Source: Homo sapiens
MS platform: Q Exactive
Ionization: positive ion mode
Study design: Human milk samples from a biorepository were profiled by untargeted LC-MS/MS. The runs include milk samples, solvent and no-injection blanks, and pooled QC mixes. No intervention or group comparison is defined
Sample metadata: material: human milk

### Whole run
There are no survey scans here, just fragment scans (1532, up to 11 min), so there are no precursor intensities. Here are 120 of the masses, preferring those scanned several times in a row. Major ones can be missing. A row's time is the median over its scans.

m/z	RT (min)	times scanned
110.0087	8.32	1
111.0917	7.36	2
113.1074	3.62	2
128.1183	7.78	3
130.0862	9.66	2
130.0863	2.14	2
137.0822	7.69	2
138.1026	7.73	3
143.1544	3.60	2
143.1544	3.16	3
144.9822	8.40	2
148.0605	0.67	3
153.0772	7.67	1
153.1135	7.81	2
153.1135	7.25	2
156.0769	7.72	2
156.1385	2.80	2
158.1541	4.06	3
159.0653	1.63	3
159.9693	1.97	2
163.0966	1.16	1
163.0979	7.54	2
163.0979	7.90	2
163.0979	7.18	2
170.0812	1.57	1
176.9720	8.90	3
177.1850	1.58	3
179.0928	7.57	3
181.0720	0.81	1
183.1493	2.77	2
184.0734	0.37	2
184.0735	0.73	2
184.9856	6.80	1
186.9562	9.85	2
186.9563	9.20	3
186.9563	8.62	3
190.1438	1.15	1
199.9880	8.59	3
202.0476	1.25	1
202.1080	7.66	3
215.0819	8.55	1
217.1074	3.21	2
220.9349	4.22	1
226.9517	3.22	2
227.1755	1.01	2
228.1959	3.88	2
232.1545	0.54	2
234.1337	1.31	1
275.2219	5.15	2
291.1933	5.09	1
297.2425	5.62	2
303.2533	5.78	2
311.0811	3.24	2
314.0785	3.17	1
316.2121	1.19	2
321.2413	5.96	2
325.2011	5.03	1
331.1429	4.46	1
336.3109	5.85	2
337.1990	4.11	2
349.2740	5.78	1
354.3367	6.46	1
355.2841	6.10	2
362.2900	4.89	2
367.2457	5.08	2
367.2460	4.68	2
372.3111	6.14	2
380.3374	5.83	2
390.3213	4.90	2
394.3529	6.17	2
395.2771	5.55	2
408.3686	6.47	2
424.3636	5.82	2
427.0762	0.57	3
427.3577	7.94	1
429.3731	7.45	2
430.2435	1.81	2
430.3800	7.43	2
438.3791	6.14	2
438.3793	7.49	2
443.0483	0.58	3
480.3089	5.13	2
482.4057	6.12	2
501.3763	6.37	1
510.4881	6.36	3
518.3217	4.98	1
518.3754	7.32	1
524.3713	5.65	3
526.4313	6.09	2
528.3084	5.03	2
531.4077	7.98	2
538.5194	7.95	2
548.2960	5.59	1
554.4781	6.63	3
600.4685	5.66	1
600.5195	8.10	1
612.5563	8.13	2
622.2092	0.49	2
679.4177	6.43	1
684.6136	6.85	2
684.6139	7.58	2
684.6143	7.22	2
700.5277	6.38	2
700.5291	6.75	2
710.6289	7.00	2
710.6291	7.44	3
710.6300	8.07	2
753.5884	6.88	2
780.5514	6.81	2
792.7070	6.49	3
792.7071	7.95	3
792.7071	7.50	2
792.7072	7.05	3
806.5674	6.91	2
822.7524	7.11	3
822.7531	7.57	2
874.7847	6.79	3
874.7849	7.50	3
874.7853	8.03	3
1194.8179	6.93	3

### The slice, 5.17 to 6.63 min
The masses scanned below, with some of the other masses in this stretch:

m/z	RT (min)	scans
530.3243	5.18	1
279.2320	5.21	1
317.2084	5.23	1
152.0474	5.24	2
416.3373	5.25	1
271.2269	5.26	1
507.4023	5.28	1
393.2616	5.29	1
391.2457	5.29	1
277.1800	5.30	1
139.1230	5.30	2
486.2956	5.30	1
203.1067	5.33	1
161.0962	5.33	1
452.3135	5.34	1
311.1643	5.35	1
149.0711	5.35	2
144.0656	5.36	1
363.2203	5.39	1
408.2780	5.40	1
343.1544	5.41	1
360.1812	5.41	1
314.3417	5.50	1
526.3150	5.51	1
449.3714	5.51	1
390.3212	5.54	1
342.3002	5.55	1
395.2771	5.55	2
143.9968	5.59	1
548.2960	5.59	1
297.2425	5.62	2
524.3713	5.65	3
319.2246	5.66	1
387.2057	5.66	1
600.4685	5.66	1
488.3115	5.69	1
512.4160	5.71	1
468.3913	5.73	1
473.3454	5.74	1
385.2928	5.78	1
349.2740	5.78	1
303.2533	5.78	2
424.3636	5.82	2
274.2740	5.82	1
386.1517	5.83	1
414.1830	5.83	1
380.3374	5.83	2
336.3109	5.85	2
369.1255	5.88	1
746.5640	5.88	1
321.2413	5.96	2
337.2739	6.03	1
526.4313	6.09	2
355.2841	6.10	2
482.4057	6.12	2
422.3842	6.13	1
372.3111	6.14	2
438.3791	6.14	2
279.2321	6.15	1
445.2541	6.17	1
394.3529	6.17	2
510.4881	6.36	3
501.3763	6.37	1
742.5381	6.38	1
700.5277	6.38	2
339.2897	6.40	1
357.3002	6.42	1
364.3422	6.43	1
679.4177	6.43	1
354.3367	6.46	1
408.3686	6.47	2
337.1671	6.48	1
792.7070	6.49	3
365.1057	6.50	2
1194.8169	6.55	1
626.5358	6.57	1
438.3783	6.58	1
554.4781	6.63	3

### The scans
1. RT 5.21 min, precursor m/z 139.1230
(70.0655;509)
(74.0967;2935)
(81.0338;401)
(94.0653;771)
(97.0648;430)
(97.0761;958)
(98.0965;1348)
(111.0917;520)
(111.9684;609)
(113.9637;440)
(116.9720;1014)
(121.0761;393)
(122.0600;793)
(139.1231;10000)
Best ion formula, uncertain: C8H15N2+. Estimated probability 0.88.
Annotated peaks:
  m/z 70.0655 C4H8N+ (loss of C4H7N)
  m/z 74.0967 C4H12N+ (loss of C4H3N)
  m/z 94.0653 C6H8N+ (loss of C2H7N)
  m/z 97.0761 C5H9N2+ (loss of C3H6)
  m/z 98.0965 C6H12N+ (loss of C2H3N)
  m/z 111.0917 C6H11N2+ (loss of C2H4)
  m/z 139.1231 precursor

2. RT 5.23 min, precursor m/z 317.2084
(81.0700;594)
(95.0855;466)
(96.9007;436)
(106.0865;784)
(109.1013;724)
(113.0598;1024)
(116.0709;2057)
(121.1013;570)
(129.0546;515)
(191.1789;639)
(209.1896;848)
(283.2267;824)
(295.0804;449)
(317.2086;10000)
Best ion formula, uncertain: C18H30NaO3+. This ion alone may not settle the call.

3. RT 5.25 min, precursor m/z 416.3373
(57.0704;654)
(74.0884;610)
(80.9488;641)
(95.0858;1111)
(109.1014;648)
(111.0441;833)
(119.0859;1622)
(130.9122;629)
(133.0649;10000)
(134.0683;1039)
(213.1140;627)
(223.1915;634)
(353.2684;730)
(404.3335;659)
Best ion formula, uncertain: C23H46NO5+. This spectrum alone may not be enough to confirm it. Estimated probability 0.67.
Annotated peaks:
  m/z 57.0704 C4H9+
  m/z 95.0858 C7H11+
  m/z 109.1014 C8H13+
  m/z 111.0441 C6H7O2+
  m/z 119.0859 C9H11+
  m/z 133.0649 C9H9O+
  m/z 353.2684 C21H37O4+

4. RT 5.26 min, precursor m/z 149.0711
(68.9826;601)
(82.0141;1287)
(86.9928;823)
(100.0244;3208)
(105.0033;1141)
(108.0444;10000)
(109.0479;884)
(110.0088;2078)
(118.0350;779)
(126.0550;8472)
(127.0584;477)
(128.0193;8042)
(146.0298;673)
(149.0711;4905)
Best ion formula, uncertain: C8H9N2O+. Much of the strong signal is not assigned to this ion.

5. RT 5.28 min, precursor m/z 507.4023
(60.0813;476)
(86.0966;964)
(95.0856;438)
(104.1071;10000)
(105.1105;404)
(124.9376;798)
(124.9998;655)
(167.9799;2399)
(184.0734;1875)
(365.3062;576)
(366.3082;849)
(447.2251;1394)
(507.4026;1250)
Fragments with one fitting formula: 104.1071 C5H14NO+, 86.0966 C5H12N+. No confident formula. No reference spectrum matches.

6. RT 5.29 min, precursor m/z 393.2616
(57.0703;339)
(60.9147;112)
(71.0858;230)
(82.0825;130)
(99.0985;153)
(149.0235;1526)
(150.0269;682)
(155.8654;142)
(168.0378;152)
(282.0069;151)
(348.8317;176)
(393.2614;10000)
The ion is C21H38NaO5+. This ion alone may not settle the call.

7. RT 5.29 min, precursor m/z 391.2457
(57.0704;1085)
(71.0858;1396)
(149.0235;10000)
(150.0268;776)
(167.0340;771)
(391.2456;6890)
Best ion formula, uncertain: C21H36NaO5+.
Annotated peaks:
  m/z 57.0704 C4H9+
  m/z 71.0858 C5H11+
  m/z 149.0235 C8H5O3+
  m/z 167.0340 C8H7O4+
  m/z 391.2456 precursor

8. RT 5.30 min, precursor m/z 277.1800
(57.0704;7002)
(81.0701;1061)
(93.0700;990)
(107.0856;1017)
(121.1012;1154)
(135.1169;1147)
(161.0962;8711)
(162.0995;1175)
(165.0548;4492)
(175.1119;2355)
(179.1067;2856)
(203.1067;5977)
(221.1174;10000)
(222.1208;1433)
C17H25O3+; most likely C17H24O3 as [M+H]+. No structure assigned. Estimated probability 0.87.
Annotated peaks:
  m/z 57.0704 C4H9+
  m/z 81.0701 C6H9+
  m/z 93.0700 C7H9+
  m/z 107.0856 C8H11+
  m/z 121.1012 C9H13+
  m/z 135.1169 C10H15+
  m/z 161.0962 C11H13O+
  m/z 165.0548 C9H9O3+
  m/z 175.1119 C12H15O+
  m/z 179.1067 C11H15O2+ (loss of C6H10O)
  m/z 203.1067 C13H15O2+ (loss of C4H10O)
  m/z 221.1174 C13H17O3+ (loss of C4H8)

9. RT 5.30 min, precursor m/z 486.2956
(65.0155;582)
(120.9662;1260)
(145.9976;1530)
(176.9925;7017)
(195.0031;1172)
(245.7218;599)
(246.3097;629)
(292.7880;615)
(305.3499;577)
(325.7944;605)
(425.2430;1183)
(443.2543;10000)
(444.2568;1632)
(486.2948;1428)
Likely the lipid LPE O-18:2 (C23H46NO6P, [M+Na]+). Estimated probability 0.88.
Annotated peaks:
  m/z 145.9976 C2H6NNaO3P+
  m/z 176.9925 C3H7NaO5P+
  m/z 195.0031 C3H9NaO6P+
  m/z 425.2430 C21H39NaO5P+ (loss of C2H7NO)
  m/z 443.2543 C21H41NaO6P+ (loss of C2H5N)
  m/z 486.2948 precursor

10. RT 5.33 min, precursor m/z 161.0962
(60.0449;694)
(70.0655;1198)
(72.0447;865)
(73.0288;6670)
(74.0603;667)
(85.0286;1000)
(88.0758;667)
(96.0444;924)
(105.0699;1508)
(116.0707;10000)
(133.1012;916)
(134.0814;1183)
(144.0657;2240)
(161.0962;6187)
Fragments with one fitting formula: 133.1012 C10H13+, 105.0699 C8H9+. No confident formula. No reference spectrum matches.

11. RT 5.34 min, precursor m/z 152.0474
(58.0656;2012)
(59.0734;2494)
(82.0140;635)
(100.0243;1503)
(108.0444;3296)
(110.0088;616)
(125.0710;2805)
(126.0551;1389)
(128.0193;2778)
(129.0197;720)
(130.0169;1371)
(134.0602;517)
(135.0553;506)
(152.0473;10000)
Best ion formula, uncertain: C6H11KNO+. This ion alone may not settle the call.

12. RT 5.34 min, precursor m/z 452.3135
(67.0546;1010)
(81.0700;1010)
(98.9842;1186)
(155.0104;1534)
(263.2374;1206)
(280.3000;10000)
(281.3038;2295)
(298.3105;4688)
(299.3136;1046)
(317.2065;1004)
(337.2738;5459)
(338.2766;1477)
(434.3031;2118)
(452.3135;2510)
Likely the lipid LPE O-17:1 (C22H46NO6P, [M+H]+). Estimated probability 0.83.
Annotated peaks:
  m/z 67.0546 C5H7+
  m/z 81.0700 C6H9+
  m/z 98.9842 H4O4P+
  m/z 155.0104 C3H8O5P+
  m/z 280.3000 C19H38N+
  m/z 298.3105 C19H40NO+
  m/z 337.2738 C21H37O3+
  m/z 434.3031 C22H45NO5P+ (loss of H2O)
  m/z 452.3135 precursor

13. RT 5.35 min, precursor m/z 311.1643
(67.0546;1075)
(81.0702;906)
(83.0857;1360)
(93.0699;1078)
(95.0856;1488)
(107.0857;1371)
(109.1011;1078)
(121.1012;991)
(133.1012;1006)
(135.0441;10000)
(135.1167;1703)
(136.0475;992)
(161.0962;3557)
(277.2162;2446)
Likely Avobenzone, COc1ccc(C(=O)CC(=O)c2ccc(C(C)(C)C)cc2)cc1 (C20H22O3, [M+H]+). Estimated probability 0.88. Likely class: Linear 1,3-diarylpropanoids.
Structure candidates for C20H22O3 [M+H]+, most likely first:
  Avobenzone, COc1ccc(C(=O)CC(=O)c2ccc(C(C)(C)C)cc2)cc1 (88%)
  not listed (12%)
Annotated peaks:
  m/z 67.0546 C5H7+
  m/z 81.0702 C6H9+
  m/z 83.0857 C6H11+
  m/z 93.0699 C7H9+
  m/z 95.0856 C7H11+
  m/z 107.0857 C8H11+
  m/z 109.1011 C8H13+
  m/z 121.1012 C9H13+
  m/z 133.1012 C10H13+ from *c1ccc(C(C)(C)C)cc1
  m/z 135.0441 C8H7O2+ methylenedioxybenzyl or methoxybenzoyl
  m/z 135.1167 C10H15+ from *c1ccc(C(C)(C)C)cc1
  m/z 161.0962 C11H13O+ from *C(=O)c1ccc(C(C)(C)C)cc1

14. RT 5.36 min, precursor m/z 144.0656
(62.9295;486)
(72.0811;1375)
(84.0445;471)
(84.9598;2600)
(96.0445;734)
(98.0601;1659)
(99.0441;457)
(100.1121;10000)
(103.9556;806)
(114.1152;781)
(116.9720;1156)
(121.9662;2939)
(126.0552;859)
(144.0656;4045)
The ion is C6H10NO3+. This ion alone may not settle the call. Much of the strong signal is not assigned to this ion.

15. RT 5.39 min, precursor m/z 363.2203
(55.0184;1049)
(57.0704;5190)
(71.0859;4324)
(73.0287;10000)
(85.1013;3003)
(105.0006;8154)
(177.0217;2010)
Best ion formula, uncertain: C18H35O5S+. Estimated probability 0.80.
Structure candidates for C18H34O5S [M+H]+, most likely first:
  CCCCCCCCCCCCOC(=O)CCS(=O)CCC(=O)O (in silico) (17%)
  not listed (83%)
Annotated peaks:
  m/z 55.0184 C3H3O+
  m/z 57.0704 C4H9+
  m/z 71.0859 C5H11+
  m/z 73.0287 C3H5O2+
  m/z 85.1013 C6H13+
  m/z 105.0006 C3H5O2S+
  m/z 177.0217 C6H9O4S+

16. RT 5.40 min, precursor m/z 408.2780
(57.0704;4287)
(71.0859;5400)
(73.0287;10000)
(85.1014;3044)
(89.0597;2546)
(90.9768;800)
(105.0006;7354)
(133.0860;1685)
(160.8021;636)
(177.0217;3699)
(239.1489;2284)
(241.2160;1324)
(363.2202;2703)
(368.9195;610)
Best ion formula, uncertain: C20H42NO5S+. Estimated probability 0.72.
Annotated peaks:
  m/z 57.0704 C4H9+
  m/z 71.0859 C5H11+
  m/z 73.0287 C3H5O2+
  m/z 85.1014 C6H13+
  m/z 105.0006 C3H5O2S+
  m/z 177.0217 C6H9O4S+
  m/z 241.2160 C15H29O2+
  m/z 363.2202 C18H35O5S+ (loss of C2H7N)

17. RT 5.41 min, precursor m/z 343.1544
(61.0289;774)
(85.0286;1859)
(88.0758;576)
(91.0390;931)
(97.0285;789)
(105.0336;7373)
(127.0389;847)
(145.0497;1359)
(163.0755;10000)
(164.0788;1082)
Likely Di(propylene glycol) dibenzoate, CC(COCC(C)OC(=O)c1ccccc1)OC(=O)c1ccccc1 or a close isomer (C20H22O5, [M+H]+). Estimated probability 0.77. Likely class: Benzene and substituted derivatives.
Structure candidates for C20H22O5 [M+H]+, most likely first:
  Di(propylene glycol) dibenzoate, CC(COCC(C)OC(=O)c1ccccc1)OC(=O)c1ccccc1 (43%)
  2-(2-benzoyloxypropoxy)propyl benzoate, CC(COC(=O)c1ccccc1)OCC(C)OC(=O)c1ccccc1 (18%)
  2-(1-benzoyloxypropan-2-yloxy)propyl benzoate, CC(COC(=O)c1ccccc1)OC(C)COC(=O)c1ccccc1 (6%)
  3-(3-benzoyloxypropoxy)propyl benzoate, O=C(OCCCOCCCOC(=O)c1ccccc1)c1ccccc1 (5%)
  not listed (28%)
Annotated peaks:
  m/z 61.0289 C2H5O2+
  m/z 85.0286 C4H5O2+
  m/z 91.0390 C3H7O3+
  m/z 97.0285 C5H5O2+
  m/z 105.0336 C7H5O+
  m/z 127.0389 C6H7O3+
  m/z 145.0497 C6H9O4+
  m/z 163.0755 C10H11O2+

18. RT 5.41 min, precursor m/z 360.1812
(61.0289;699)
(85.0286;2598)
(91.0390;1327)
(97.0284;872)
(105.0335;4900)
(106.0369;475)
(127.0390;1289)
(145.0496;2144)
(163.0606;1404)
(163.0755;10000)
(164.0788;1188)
Comes out with scan 17, and together they fit one molecule, C20H22O5, as [M+H]+ there and [M+NH4]+ here. Tentatively Di(propylene glycol) dibenzoate, CC(COCC(C)OC(=O)c1ccccc1)OC(=O)c1ccccc1 or a related isomer (C20H22O5, [M+NH4]+). Estimated probability 0.65. Likely class: Benzene and substituted derivatives.
Structure candidates for C20H22O5 [M+NH4]+, most likely first:
  Di(propylene glycol) dibenzoate, CC(COCC(C)OC(=O)c1ccccc1)OC(=O)c1ccccc1 (32%)
  2-(2-benzoyloxypropoxy)propyl benzoate, CC(COC(=O)c1ccccc1)OCC(C)OC(=O)c1ccccc1 (17%)
  2-(1-benzoyloxypropan-2-yloxy)propyl benzoate, CC(COC(=O)c1ccccc1)OC(C)COC(=O)c1ccccc1 (9%)
  3-(3-benzoyloxypropoxy)propyl benzoate, O=C(OCCCOCCCOC(=O)c1ccccc1)c1ccccc1 (5%)
  not listed (37%)
Annotated peaks:
  m/z 61.0289 C2H5O2+
  m/z 85.0286 C4H5O2+
  m/z 91.0390 C3H7O3+
  m/z 97.0284 C5H5O2+
  m/z 105.0335 C7H5O+
  m/z 127.0390 C6H7O3+
  m/z 145.0496 C6H9O4+
  m/z 163.0606 C6H11O5+
  m/z 163.0755 C10H11O2+

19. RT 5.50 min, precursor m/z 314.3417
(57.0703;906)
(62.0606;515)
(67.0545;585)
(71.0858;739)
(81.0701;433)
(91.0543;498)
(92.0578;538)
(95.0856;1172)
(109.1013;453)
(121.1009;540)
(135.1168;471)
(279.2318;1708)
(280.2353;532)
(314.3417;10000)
Best ion formula, uncertain: C20H44NO+. This scan alone may not settle the call. Estimated probability 0.70.
Annotated peaks:
  m/z 57.0703 C4H9+
  m/z 62.0606 C2H8NO+
  m/z 67.0545 C5H7+
  m/z 71.0858 C5H11+
  m/z 81.0701 C6H9+
  m/z 95.0856 C7H11+
  m/z 109.1013 C8H13+
  m/z 314.3417 precursor

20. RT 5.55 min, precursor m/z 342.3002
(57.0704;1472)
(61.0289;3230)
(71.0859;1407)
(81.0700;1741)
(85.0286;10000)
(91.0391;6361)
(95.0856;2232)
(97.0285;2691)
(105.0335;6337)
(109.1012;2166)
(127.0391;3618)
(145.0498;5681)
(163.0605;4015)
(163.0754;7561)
Candidate ion formulas, none certain: C20H40NO3+, score 0.78. The first would be C20H39NO3 as [M+H]+. Under C20H40NO3+: fragment formulas: 127.0391 C6H7O3+, 109.1012 C8H13+, 105.0335 C7H5O+, 97.0285 C5H5O2+, 95.0856 C7H11+, 91.0391 C3H7O3+, 85.0286 C4H5O2+, 81.0700 C6H9+, 71.0859 C5H11+, 61.0289 C2H5O2+, 57.0704 C4H9+. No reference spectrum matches.

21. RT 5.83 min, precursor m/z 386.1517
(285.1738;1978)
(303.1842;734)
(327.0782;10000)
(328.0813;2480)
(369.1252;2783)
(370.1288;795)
[M+NH4]+ of C21H21O4P; best candidate, uncertain: 2-Isopropylphenyl diphenyl phosphate, CC(C)c1ccccc1OP(=O)(Oc1ccccc1)Oc1ccccc1. Estimated probability 0.53. Likely class: Organic phosphoric acids and derivatives.
Structure candidates for C21H21O4P [M+NH4]+, most likely first:
  2-Isopropylphenyl diphenyl phosphate, CC(C)c1ccccc1OP(=O)(Oc1ccccc1)Oc1ccccc1 (53%)
  diphenyl (4-propan-2-ylphenyl) phosphate, CC(C)c1ccc(OP(=O)(Oc2ccccc2)Oc2ccccc2)cc1 (4%)
  not listed (43%)
Annotated peaks:
  m/z 327.0782 C18H16O4P+ (loss of C3H9N)
  m/z 369.1252 C21H22O4P+ (loss of NH3)

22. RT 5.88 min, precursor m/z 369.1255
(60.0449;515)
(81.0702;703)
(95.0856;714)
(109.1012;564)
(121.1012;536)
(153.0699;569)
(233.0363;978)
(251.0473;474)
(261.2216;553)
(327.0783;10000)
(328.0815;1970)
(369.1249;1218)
Comes out with scan 21, and together they fit one molecule, C21H21O4P, as [M+NH4]+ there and [M+H]+ here. [M+H]+ of C21H21O4P; best candidate, uncertain: 2-Isopropylphenyl diphenyl phosphate, CC(C)c1ccccc1OP(=O)(Oc1ccccc1)Oc1ccccc1. Estimated probability 0.55. Likely class: Organic phosphoric acids and derivatives.
Structure candidates for C21H21O4P [M+H]+, most likely first:
  2-Isopropylphenyl diphenyl phosphate, CC(C)c1ccccc1OP(=O)(Oc1ccccc1)Oc1ccccc1 (55%)
  diphenyl (4-propan-2-ylphenyl) phosphate, CC(C)c1ccc(OP(=O)(Oc2ccccc2)Oc2ccccc2)cc1 (6%)
  diphenyl (3-propan-2-ylphenyl) phosphate, CC(C)c1cccc(OP(=O)(Oc2ccccc2)Oc2ccccc2)c1 (3%)
  not listed (36%)
Annotated peaks:
  m/z 81.0702 C6H9+
  m/z 95.0856 C7H11+
  m/z 109.1012 C8H13+
  m/z 121.1012 C9H13+
  m/z 153.0699 C12H9+
  m/z 233.0363 C12H10O3P+
  m/z 251.0473 C12H12O4P+
  m/z 327.0783 C18H16O4P+ (loss of C3H6)
  m/z 369.1249 precursor

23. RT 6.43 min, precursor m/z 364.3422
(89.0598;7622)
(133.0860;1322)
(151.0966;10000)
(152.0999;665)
Tentatively 2-[2-(2-tetradecoxyethoxy)ethoxy]ethanol, CCCCCCCCCCCCCCOCCOCCOCCO or a related isomer (C20H42O4, [M+NH4]+). Estimated probability 0.59. Likely class: Organooxygen compounds.
Annotated peaks:
  m/z 151.0966 C6H15O4+

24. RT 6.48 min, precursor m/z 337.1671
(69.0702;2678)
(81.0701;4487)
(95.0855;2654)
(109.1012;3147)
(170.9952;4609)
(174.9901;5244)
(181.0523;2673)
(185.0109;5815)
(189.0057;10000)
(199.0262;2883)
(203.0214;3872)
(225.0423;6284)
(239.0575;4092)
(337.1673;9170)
Reads as metal adduct ion. This scan alone may not settle the call. Estimated probability 0.86.

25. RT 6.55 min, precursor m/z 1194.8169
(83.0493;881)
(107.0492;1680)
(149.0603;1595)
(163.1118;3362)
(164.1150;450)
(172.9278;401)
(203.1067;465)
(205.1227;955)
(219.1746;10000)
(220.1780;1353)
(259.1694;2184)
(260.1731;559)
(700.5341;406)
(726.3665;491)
Likely Antioxidant 1010, CC(C)(C)c1cc(CCC(=O)OCC(COC(=O)CCc2cc(C(C)(C)C)c(O)c(C(C)(C)C)c2)(COC(=O)CCc2cc(C(C)(C)C)c(O)c(C(C)(C)C)c2)COC(=O)CCc2cc(C(C)(C)C)c(O)c(C(C)(C)C)c2)cc(C(C)(C)C)c1O (C73H108O12, [M+NH4]+). Estimated probability 0.71.
Structure candidates for C73H108O12 [M+NH4]+, most likely first:
  Antioxidant 1010, CC(C)(C)c1cc(CCC(=O)OCC(COC(=O)CCc2cc(C(C)(C)C)c(O)c(C(C)(C)C)c2)(COC(=O)CCc2cc(C(C)(C)C)c(O)c(C(C)(C)C)c2)COC(=O)CCc2cc(C(C)(C)C)c(O)c(C(C)(C)C)c2)cc(C(C)(C)C)c1O (71%)
  not listed (29%)
Annotated peaks:
  m/z 83.0493 C5H7O+
  m/z 107.0492 C7H7O+ hydroxybenzyl
  m/z 149.0603 C9H9O2+
  m/z 163.1118 C11H15O+
  m/z 203.1067 C13H15O2+
  m/z 205.1227 C13H17O2+
  m/z 219.1746 C15H23O+ from *Cc1cc(C(C)(C)C)c(O)c(C(C)(C)C)c1
  m/z 259.1694 C17H23O2+
  m/z 700.5341 C39H74NO9+
  m/z 726.3665 C43H52NO9+

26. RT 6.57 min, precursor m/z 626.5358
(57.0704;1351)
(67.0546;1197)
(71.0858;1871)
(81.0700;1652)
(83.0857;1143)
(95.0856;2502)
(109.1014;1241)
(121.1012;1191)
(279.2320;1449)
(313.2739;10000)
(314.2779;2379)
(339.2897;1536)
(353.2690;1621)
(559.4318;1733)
C37H72NO6+; most likely C37H68O6 as [M+NH4]+. No structure assigned. Estimated probability 0.95. Likely class: Glycerolipids.
Annotated peaks:
  m/z 57.0704 C4H9+
  m/z 67.0546 C5H7+
  m/z 71.0858 C5H11+
  m/z 81.0700 C6H9+
  m/z 83.0857 C6H11+
  m/z 95.0856 C7H11+
  m/z 109.1014 C8H13+
  m/z 121.1012 C9H13+
  m/z 279.2320 C18H31O2+
  m/z 313.2739 C19H37O3+
  m/z 339.2897 C21H39O3+
  m/z 353.2690 C21H37O4+

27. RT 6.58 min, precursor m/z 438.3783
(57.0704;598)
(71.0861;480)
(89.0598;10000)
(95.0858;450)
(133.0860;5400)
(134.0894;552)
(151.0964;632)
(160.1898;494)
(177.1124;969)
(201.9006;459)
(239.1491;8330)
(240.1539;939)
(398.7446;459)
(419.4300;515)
C23H52NO6+; most likely C23H48O6 as [M+NH4]+. No structure assigned. Estimated probability 0.89. Likely class: Organooxygen compounds.
Structure candidates for C23H48O6 [M+NH4]+, most likely first:
  2-[2-[2-[2-(2-tridecoxyethoxy)ethoxy]ethoxy]ethoxy]ethanol, CCCCCCCCCCCCCOCCOCCOCCOCCOCCO (13%)
  CCCCCCCCCCCC(C)OCCOCCOCCOCCOCCO (in silico) (8%)
  CCCCCCCC(CCCCC)OCCOCCOCCOCCOCCO (3%)
  not listed (76%)
Annotated peaks:
  m/z 57.0704 C4H9+
  m/z 71.0861 C5H11+
  m/z 95.0858 C7H11+
  m/z 151.0964 C6H15O4+
  m/z 239.1491 C10H23O6+

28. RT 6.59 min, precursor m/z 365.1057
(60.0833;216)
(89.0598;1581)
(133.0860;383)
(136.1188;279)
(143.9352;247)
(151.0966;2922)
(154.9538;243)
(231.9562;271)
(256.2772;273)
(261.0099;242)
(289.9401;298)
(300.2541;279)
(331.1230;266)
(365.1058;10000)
C12H22NaO11+; most likely C12H22O11 as [M+Na]+. No structure assigned. This scan alone may not settle the call. Estimated probability 0.71.
Annotated peaks:
  m/z 89.0598 C4H9O2+
  m/z 133.0860 C6H13O3+
  m/z 151.0966 C6H15O4+
  m/z 365.1058 precursor

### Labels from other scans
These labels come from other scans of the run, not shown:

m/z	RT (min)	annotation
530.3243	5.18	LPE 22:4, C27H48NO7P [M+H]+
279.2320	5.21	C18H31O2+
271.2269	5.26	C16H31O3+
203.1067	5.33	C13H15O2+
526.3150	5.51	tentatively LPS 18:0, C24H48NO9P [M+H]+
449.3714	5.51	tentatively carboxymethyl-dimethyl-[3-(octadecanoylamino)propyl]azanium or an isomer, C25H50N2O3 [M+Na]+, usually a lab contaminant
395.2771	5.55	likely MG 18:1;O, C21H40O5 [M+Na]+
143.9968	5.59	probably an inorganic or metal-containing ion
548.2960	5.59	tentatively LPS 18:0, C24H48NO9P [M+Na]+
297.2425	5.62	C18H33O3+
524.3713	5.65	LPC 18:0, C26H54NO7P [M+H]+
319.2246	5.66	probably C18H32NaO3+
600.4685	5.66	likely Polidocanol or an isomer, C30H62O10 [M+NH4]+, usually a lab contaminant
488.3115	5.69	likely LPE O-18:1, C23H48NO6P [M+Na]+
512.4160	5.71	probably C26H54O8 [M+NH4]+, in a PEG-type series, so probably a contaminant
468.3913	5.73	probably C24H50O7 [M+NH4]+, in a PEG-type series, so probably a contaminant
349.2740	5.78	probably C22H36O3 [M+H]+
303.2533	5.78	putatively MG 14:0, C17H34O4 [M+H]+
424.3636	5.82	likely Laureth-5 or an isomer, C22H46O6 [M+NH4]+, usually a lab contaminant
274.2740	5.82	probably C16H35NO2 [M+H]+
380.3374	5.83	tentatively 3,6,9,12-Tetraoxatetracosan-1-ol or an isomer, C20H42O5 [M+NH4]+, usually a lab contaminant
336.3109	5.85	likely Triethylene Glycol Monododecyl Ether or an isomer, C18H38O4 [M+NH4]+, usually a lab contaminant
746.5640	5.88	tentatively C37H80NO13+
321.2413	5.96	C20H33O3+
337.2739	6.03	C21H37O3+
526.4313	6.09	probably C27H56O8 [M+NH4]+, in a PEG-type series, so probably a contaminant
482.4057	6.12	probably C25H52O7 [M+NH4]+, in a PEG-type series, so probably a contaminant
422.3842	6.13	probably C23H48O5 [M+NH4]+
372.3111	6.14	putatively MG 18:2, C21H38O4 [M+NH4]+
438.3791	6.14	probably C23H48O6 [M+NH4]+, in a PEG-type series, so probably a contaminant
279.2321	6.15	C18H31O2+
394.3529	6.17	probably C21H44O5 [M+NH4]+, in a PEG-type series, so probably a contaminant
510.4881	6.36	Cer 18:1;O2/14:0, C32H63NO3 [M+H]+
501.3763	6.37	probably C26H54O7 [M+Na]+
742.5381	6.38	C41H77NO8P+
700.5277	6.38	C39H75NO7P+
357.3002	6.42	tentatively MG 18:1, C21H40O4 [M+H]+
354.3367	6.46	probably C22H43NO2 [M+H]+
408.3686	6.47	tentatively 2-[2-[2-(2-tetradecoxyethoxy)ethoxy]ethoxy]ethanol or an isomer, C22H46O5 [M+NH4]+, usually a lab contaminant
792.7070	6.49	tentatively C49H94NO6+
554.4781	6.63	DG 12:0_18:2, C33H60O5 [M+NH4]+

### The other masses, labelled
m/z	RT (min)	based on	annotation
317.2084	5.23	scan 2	tentatively C18H30NaO3+
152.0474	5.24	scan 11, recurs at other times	tentatively C6H11KNO+ (perhaps background, or a peak's tail)
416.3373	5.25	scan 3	tentatively C23H46NO5+
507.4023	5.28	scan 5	unassigned
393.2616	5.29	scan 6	probably C21H38NaO5+
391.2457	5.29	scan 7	tentatively C21H36NaO5+
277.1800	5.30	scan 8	probably C17H24O3 [M+H]+
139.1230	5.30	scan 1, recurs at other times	tentatively C8H15N2+ (perhaps background, or a peak's tail)
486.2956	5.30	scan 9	likely LPE O-18:2, C23H46NO6P [M+Na]+
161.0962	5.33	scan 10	unassigned
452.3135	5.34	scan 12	likely LPE O-17:1, C22H46NO6P [M+H]+
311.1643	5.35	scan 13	likely Avobenzone, C20H22O3 [M+H]+
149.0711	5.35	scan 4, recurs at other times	tentatively C8H9N2O+ (the spectrum may be mixed) (perhaps background, or a peak's tail)
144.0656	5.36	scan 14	probably C6H10NO3+ (the spectrum may be mixed)
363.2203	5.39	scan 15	tentatively C18H35O5S+
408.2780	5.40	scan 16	tentatively C20H42NO5S+
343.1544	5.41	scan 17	likely Di(propylene glycol) dibenzoate or an isomer, C20H22O5 [M+H]+, usually a lab contaminant
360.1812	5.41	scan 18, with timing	probably [M+NH4]+ of the molecule that gives 343.1544 (likely Di(propylene glycol) dibenzoate or an isomer), usually a lab contaminant
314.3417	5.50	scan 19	tentatively C20H44NO+
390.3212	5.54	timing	probably [M+NH4]+ of the molecule that gives 395.2771 (likely MG 18:1;O)
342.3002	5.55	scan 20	unassigned
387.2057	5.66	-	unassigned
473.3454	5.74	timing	probably [M+Na]+ of the molecule that gives 468.3913 (C24H50O7), in a PEG-type series, so probably a contaminant
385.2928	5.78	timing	probably [M+Na]+ of the molecule that gives 380.3374 (tentatively 3,6,9,12-Tetraoxatetracosan-1-ol or an isomer), usually a lab contaminant
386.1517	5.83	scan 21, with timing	probably [M+NH4]+ of the molecule that gives 369.1255 (tentatively 2-Isopropylphenyl diphenyl phosphate), usually a lab contaminant
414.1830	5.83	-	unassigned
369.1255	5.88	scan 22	tentatively 2-Isopropylphenyl diphenyl phosphate, C21H21O4P [M+H]+, usually a lab contaminant
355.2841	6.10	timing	probably [M+H]+ of the molecule that gives 372.3111 (putatively MG 18:2)
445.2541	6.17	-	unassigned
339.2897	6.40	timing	probably [M+H-H2O]+ of the molecule that gives 357.3002 (tentatively MG 18:1)
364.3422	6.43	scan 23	tentatively 2-[2-(2-tetradecoxyethoxy)ethoxy]ethanol or an isomer, C20H42O4 [M+NH4]+, usually a lab contaminant
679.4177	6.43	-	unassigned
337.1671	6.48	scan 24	probably a metal adduct ion
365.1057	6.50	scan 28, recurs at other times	probably C12H22O11 [M+Na]+ (perhaps background, or a peak's tail)
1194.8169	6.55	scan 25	likely Antioxidant 1010, C73H108O12 [M+NH4]+, usually a lab contaminant
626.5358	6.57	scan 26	probably C37H68O6 [M+NH4]+
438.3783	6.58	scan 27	probably C23H48O6 [M+NH4]+

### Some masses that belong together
- At 5.41 min, 2 masses probably come from one molecule, likely Di(propylene glycol) dibenzoate or an isomer (C20H22O5), usually a lab contaminant: 343.1544 [M+H]+ and 360.1812 [M+NH4]+.
- At 5.55 min, 2 masses probably come from one molecule, likely MG 18:1;O (C21H40O5): 395.2771 [M+Na]+ and 390.3212 [M+NH4]+.
- At 5.73 min, 2 masses probably come from one molecule, C24H50O7, in a PEG-type series, so probably a contaminant: 468.3913 [M+NH4]+ and 473.3454 [M+Na]+.
- At 5.83 min, 2 masses probably come from one molecule, tentatively 3,6,9,12-Tetraoxatetracosan-1-ol or an isomer (C20H42O5), usually a lab contaminant: 380.3374 [M+NH4]+ and 385.2928 [M+Na]+.
- At 5.88 min, 2 masses probably come from one molecule, tentatively 2-Isopropylphenyl diphenyl phosphate (C21H21O4P), usually a lab contaminant: 369.1255 [M+H]+ and 386.1517 [M+NH4]+.
- At 6.14 min, 2 masses probably come from one molecule, putatively MG 18:2 (C21H38O4): 372.3111 [M+NH4]+ and 355.2841 [M+H]+.
- At 6.42 min, 2 masses probably come from one molecule, tentatively MG 18:1 (C21H40O4): 357.3002 [M+H]+ and 339.2897 [M+H-H2O]+.